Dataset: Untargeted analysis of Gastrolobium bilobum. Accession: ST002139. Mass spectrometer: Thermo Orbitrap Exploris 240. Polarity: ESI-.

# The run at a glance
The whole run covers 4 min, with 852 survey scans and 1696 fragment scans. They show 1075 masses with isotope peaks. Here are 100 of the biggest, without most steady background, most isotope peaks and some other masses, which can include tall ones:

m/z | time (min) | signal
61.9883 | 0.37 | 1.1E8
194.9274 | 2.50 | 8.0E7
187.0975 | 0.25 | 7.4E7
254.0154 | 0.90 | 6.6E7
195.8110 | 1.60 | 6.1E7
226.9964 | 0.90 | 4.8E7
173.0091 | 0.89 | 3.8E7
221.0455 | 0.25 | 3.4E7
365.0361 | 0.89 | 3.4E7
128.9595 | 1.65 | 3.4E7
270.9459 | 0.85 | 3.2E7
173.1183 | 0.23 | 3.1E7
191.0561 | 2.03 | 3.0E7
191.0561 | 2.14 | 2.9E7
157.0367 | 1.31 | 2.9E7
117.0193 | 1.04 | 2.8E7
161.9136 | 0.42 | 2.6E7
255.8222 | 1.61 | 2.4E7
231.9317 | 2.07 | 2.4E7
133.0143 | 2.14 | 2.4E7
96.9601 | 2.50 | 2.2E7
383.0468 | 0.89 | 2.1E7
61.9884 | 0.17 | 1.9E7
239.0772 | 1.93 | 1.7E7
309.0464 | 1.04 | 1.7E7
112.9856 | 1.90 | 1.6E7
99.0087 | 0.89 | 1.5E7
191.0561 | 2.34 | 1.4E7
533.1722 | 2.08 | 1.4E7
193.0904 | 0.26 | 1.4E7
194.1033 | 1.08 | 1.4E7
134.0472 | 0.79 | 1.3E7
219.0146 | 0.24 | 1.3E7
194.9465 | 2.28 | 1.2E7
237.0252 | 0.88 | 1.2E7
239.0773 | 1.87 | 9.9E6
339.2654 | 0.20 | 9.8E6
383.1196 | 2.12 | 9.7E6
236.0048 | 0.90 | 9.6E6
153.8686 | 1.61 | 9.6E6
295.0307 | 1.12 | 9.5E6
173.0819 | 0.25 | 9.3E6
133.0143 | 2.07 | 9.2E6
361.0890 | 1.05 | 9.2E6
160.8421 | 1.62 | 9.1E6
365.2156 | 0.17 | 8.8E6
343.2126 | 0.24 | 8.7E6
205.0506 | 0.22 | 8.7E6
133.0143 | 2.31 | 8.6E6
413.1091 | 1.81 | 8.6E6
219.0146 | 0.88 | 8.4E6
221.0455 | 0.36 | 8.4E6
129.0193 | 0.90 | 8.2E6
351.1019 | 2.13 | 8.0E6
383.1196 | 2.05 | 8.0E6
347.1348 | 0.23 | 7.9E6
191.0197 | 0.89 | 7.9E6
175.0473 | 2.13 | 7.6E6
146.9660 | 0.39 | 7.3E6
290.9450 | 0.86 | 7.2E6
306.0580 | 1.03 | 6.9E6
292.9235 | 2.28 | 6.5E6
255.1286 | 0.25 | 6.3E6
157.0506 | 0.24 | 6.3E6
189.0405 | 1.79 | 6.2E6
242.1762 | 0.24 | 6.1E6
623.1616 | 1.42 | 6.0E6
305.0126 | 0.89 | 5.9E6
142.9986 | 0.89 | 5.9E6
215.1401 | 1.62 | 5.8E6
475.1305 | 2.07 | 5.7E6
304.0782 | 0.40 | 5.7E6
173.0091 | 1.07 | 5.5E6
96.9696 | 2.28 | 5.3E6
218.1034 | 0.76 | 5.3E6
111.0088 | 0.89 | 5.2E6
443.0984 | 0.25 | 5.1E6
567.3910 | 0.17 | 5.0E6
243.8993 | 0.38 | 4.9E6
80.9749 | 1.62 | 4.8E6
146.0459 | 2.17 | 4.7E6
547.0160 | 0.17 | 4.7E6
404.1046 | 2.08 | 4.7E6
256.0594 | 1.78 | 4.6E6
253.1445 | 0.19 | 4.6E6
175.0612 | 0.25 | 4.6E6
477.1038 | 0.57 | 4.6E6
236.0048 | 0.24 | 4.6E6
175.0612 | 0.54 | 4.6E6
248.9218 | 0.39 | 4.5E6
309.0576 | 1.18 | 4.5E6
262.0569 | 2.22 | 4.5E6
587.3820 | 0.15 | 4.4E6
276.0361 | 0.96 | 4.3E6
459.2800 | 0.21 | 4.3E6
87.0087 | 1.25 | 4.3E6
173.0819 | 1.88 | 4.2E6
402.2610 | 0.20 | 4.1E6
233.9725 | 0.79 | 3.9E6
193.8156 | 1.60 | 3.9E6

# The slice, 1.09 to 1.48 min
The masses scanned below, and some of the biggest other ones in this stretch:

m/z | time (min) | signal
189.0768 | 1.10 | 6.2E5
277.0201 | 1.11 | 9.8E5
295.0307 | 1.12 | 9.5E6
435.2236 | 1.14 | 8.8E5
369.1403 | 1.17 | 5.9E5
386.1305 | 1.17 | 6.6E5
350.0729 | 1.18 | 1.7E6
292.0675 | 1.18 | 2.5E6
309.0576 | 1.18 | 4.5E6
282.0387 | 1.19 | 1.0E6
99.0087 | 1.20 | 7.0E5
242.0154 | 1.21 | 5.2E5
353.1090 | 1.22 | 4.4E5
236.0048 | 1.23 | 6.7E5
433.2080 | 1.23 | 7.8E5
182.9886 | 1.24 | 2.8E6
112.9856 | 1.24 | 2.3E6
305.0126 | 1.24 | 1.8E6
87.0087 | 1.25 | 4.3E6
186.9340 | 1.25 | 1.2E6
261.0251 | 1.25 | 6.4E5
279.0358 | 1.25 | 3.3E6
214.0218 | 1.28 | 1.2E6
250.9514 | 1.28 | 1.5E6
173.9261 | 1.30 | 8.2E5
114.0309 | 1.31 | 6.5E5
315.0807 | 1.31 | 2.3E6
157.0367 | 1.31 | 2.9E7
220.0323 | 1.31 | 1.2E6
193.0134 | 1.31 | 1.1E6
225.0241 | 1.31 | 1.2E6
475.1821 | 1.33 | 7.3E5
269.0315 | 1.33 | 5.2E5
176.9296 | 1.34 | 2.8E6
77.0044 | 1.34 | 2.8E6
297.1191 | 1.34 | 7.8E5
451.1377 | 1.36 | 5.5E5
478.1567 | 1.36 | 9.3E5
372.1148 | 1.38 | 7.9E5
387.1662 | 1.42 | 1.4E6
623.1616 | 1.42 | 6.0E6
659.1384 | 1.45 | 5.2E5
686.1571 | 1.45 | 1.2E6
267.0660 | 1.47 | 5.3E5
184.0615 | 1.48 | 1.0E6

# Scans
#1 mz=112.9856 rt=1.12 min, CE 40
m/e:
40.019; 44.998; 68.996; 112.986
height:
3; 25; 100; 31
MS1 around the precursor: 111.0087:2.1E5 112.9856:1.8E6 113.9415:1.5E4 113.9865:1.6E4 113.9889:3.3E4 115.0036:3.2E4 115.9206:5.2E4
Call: Ion formula C2F3O2-; adduct and structure open. Class: Carboxylic acids and derivatives. May be an in-source fragment.
Assigned peaks: m/z 112.986 precursor | m/z 68.996 CF3-

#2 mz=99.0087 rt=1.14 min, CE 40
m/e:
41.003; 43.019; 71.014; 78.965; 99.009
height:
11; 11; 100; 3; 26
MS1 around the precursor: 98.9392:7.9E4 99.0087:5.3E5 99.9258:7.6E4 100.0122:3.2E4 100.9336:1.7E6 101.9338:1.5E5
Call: Ion formula C4H3O3-; adduct and structure open. May be an in-source fragment.
Assigned peaks: m/z 99.009 precursor | m/z 71.014 C3H3O2- | m/z 43.019 C2H3O- | m/z 41.003 C2HO-

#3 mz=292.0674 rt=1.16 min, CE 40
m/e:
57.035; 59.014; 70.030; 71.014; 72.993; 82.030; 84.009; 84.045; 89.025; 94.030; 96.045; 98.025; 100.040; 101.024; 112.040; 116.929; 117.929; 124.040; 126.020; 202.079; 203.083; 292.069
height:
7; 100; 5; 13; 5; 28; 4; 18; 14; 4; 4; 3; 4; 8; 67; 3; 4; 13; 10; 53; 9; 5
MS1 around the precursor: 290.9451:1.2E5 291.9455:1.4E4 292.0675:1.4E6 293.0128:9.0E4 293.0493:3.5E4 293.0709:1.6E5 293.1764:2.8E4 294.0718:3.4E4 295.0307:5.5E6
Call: Low-mass fragments fit 126.020 C5H4NO3-, 124.040 C6H6NO2-, 112.040 C5H6NO2-, 101.024 C4H5O3-, 89.025 C3H5O3-, 84.045 C4H6NO-, 82.030 C4H4NO-, 71.014 C3H3O2-, 70.030 C3H4NO-, 59.014 C2H3O2-, 57.035 C3H5O-.

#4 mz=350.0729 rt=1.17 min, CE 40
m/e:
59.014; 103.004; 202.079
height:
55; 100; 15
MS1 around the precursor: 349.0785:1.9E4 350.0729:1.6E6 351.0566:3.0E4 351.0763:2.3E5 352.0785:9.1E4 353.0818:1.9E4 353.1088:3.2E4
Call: Low-mass fragments fit 103.004 C3H3O4-, 59.014 C2H3O2-.

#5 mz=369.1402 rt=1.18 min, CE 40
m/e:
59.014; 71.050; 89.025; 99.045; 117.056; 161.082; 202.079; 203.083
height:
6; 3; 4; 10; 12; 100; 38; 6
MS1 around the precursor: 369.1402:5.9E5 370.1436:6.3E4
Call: Ion formula C14H25O11-; adduct and structure open.
Assigned peaks: m/z 161.082 C7H13O4- | m/z 117.056 C5H9O3- | m/z 99.045 C5H7O2- | m/z 59.014 C2H3O2-

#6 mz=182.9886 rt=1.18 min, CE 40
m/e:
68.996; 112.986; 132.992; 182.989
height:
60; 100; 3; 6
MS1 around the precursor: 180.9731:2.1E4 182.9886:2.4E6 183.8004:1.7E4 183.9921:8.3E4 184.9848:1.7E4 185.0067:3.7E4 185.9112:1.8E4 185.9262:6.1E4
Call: Ion formula C3HF6O2-; adduct and structure open.
Assigned peaks: m/z 182.989 precursor | m/z 112.986 C2F3O2- | m/z 68.996 CF3-

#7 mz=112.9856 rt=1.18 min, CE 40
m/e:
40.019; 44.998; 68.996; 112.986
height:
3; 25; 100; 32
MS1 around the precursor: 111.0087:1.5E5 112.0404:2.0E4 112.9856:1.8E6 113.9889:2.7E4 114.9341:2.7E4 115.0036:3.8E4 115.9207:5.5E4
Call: Ion formula C2F3O2-; adduct and structure open. Class: Carboxylic acids and derivatives. May be an in-source fragment.
Assigned peaks: m/z 112.986 precursor | m/z 68.996 CF3-

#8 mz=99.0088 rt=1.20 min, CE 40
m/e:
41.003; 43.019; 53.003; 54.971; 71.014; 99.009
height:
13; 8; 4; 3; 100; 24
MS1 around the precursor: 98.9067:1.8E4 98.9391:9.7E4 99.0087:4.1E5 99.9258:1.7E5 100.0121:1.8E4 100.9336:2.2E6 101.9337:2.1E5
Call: Ion formula C4H3O3-; adduct and structure open.
Assigned peaks: m/z 99.009 precursor | m/z 71.014 C3H3O2- | m/z 53.003 C3HO- | m/z 43.019 C2H3O- | m/z 41.003 C2HO-

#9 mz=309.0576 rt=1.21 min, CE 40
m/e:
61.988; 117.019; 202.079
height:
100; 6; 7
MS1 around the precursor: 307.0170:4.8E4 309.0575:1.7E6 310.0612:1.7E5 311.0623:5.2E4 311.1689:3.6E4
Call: The ion is best explained as C9H13N2O10-.
Assigned peaks: m/z 117.019 C4H5O4-

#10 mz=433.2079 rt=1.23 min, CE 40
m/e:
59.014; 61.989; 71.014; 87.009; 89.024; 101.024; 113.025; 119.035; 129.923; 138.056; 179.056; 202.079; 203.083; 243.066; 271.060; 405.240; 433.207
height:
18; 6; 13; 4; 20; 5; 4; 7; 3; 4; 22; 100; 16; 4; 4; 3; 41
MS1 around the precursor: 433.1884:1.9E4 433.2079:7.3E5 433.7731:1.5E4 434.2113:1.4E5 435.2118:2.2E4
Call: Low-mass fragments fit 119.035 C4H7O4-, 89.024 C3H5O3-, 71.014 C3H3O2-, 59.014 C2H3O2-. Possible markers: 89.024 (lactate).

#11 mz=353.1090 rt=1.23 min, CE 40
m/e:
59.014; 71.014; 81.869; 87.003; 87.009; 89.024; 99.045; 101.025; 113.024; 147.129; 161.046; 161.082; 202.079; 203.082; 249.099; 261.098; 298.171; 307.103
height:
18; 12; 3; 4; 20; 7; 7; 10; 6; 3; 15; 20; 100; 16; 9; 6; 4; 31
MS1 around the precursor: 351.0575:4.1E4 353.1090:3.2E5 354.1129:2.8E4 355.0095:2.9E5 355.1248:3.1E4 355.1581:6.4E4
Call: Best ion formula, uncertain: C13H21O11-. Some main peaks are unassigned, so the spectrum may be mixed.

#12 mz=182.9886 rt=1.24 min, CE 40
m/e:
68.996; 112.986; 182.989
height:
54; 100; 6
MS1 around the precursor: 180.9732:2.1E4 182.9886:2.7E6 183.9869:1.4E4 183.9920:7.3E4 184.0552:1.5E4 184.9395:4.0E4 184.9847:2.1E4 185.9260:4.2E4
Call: Ion formula C3HF6O2-; adduct and structure open.
Assigned peaks: m/z 182.989 precursor | m/z 112.986 C2F3O2- | m/z 68.996 CF3-

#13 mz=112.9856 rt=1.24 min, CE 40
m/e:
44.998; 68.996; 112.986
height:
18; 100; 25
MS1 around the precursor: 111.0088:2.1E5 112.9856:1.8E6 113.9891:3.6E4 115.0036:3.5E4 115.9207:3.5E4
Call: Ion formula C2F3O2-; adduct and structure open. Class: Carboxylic acids and derivatives. May be an in-source fragment.
Assigned peaks: m/z 112.986 precursor | m/z 68.996 CF3-

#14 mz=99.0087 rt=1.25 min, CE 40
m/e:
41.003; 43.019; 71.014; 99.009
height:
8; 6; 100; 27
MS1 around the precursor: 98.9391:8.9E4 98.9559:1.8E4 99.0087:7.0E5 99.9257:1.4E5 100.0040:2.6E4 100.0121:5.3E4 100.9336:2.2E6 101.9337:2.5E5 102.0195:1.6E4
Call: Ion formula C4H3O3-; adduct and structure open.
Assigned peaks: m/z 99.009 precursor | m/z 71.014 C3H3O2- | m/z 43.019 C2H3O- | m/z 41.003 C2HO-

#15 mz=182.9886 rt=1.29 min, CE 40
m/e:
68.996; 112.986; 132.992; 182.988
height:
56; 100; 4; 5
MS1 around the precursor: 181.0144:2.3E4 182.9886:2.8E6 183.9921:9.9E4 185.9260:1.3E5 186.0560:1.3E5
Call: Ion formula C3HF6O2-; adduct and structure open.
Assigned peaks: m/z 182.988 precursor | m/z 112.986 C2F3O2- | m/z 68.996 CF3-

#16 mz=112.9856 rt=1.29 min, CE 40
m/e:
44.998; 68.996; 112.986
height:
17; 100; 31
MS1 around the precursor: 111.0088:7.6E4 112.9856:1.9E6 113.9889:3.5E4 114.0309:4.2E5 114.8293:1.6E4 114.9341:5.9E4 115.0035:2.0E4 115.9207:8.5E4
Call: Ion formula C2F3O2-; adduct and structure open. Class: Carboxylic acids and derivatives. May be an in-source fragment.
Assigned peaks: m/z 112.986 precursor | m/z 68.996 CF3-

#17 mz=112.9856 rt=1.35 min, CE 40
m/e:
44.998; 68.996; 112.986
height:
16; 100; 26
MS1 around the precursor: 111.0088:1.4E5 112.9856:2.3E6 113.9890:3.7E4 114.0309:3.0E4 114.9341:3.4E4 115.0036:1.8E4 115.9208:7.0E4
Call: Ion formula C2F3O2-; adduct and structure open. Class: Carboxylic acids and derivatives. May be an in-source fragment.
Assigned peaks: m/z 112.986 precursor | m/z 68.996 CF3-

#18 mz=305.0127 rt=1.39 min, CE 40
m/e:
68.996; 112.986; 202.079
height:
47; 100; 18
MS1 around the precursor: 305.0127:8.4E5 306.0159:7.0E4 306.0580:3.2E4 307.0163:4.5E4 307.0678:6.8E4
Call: Ion formula C8H8F3O9-; adduct and structure open. Another ion of the same compound would help confirm this.
Assigned peaks: m/z 112.986 C2F3O2- | m/z 68.996 CF3-

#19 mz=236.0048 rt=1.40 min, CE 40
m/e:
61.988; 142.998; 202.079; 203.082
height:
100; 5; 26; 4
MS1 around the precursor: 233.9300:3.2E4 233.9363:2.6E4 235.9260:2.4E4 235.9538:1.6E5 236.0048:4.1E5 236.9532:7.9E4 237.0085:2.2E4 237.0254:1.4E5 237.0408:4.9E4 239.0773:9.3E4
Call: Best ion formula, uncertain: C6H6NO9-.
Assigned peaks: m/z 142.998 C5H3O5-

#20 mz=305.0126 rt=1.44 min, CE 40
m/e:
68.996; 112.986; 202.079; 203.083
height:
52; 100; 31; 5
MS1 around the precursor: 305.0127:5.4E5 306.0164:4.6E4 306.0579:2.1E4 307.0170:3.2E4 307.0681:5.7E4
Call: Ion formula C8H8F3O9-; adduct and structure open. Another ion of the same compound would help confirm this.
Assigned peaks: m/z 112.986 C2F3O2- | m/z 68.996 CF3-

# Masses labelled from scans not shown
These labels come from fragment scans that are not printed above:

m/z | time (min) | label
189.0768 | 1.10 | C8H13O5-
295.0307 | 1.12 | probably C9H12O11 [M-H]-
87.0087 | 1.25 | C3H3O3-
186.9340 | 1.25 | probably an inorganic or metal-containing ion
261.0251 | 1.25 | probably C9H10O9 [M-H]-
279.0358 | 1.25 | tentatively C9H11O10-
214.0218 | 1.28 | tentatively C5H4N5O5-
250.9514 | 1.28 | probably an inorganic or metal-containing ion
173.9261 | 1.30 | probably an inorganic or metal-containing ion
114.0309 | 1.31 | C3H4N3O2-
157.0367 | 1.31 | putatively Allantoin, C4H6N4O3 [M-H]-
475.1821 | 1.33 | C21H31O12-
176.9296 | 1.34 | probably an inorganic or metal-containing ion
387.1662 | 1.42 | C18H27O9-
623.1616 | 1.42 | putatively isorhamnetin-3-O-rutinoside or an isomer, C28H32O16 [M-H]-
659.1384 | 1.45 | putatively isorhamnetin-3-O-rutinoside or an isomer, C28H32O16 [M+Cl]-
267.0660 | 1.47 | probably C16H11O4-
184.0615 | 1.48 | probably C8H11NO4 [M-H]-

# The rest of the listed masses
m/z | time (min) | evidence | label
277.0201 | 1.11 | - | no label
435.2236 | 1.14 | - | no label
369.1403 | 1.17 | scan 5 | C14H25O11-
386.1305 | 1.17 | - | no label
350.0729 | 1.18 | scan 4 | no label
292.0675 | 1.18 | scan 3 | no label
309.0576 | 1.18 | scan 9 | C9H13N2O10-
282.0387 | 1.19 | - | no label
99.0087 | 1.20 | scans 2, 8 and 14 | C4H3O3-
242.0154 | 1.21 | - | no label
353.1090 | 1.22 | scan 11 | tentatively C13H21O11- (the spectrum may be mixed)
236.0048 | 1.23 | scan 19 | tentatively C6H6NO9-
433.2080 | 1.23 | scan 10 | no label
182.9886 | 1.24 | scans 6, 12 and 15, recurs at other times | C3HF6O2- (perhaps background, or a peak's tail)
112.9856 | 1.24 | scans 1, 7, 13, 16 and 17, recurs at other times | C2F3O2- (perhaps background, or a peak's tail)
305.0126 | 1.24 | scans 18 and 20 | probably C8H8F3O9-
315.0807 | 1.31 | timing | probably [2M-H]- of the molecule that gives 157.0367 (putatively Allantoin)
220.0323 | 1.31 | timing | probably [M+NO3]- of the molecule that gives 157.0367 (putatively Allantoin)
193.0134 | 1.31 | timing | probably [M+Cl]- of the molecule that gives 157.0367 (putatively Allantoin)
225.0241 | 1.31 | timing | probably [M-H+HCOONa]- of the molecule that gives 157.0367 (putatively Allantoin)
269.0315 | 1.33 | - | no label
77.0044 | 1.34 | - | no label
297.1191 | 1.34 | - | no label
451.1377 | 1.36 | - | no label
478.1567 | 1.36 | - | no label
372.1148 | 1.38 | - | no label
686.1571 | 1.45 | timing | probably [M+NO3]- of the molecule that gives 659.1384 (putatively isorhamnetin-3-O-rutinoside or an isomer)

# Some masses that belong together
- At 1.31 min, 5 masses probably come from one molecule, putatively Allantoin (C4H6N4O3): 157.0367 [M-H]-, 193.0134 [M+Cl]-, 220.0323 [M+NO3]-, 225.0241 [M-H+HCOONa]- and 315.0807 [2M-H]-.
- At 1.45 min, 2 masses probably come from one molecule, putatively isorhamnetin-3-O-rutinoside or an isomer (C28H32O16): 659.1384 [M+Cl]- and 686.1571 [M+NO3]-.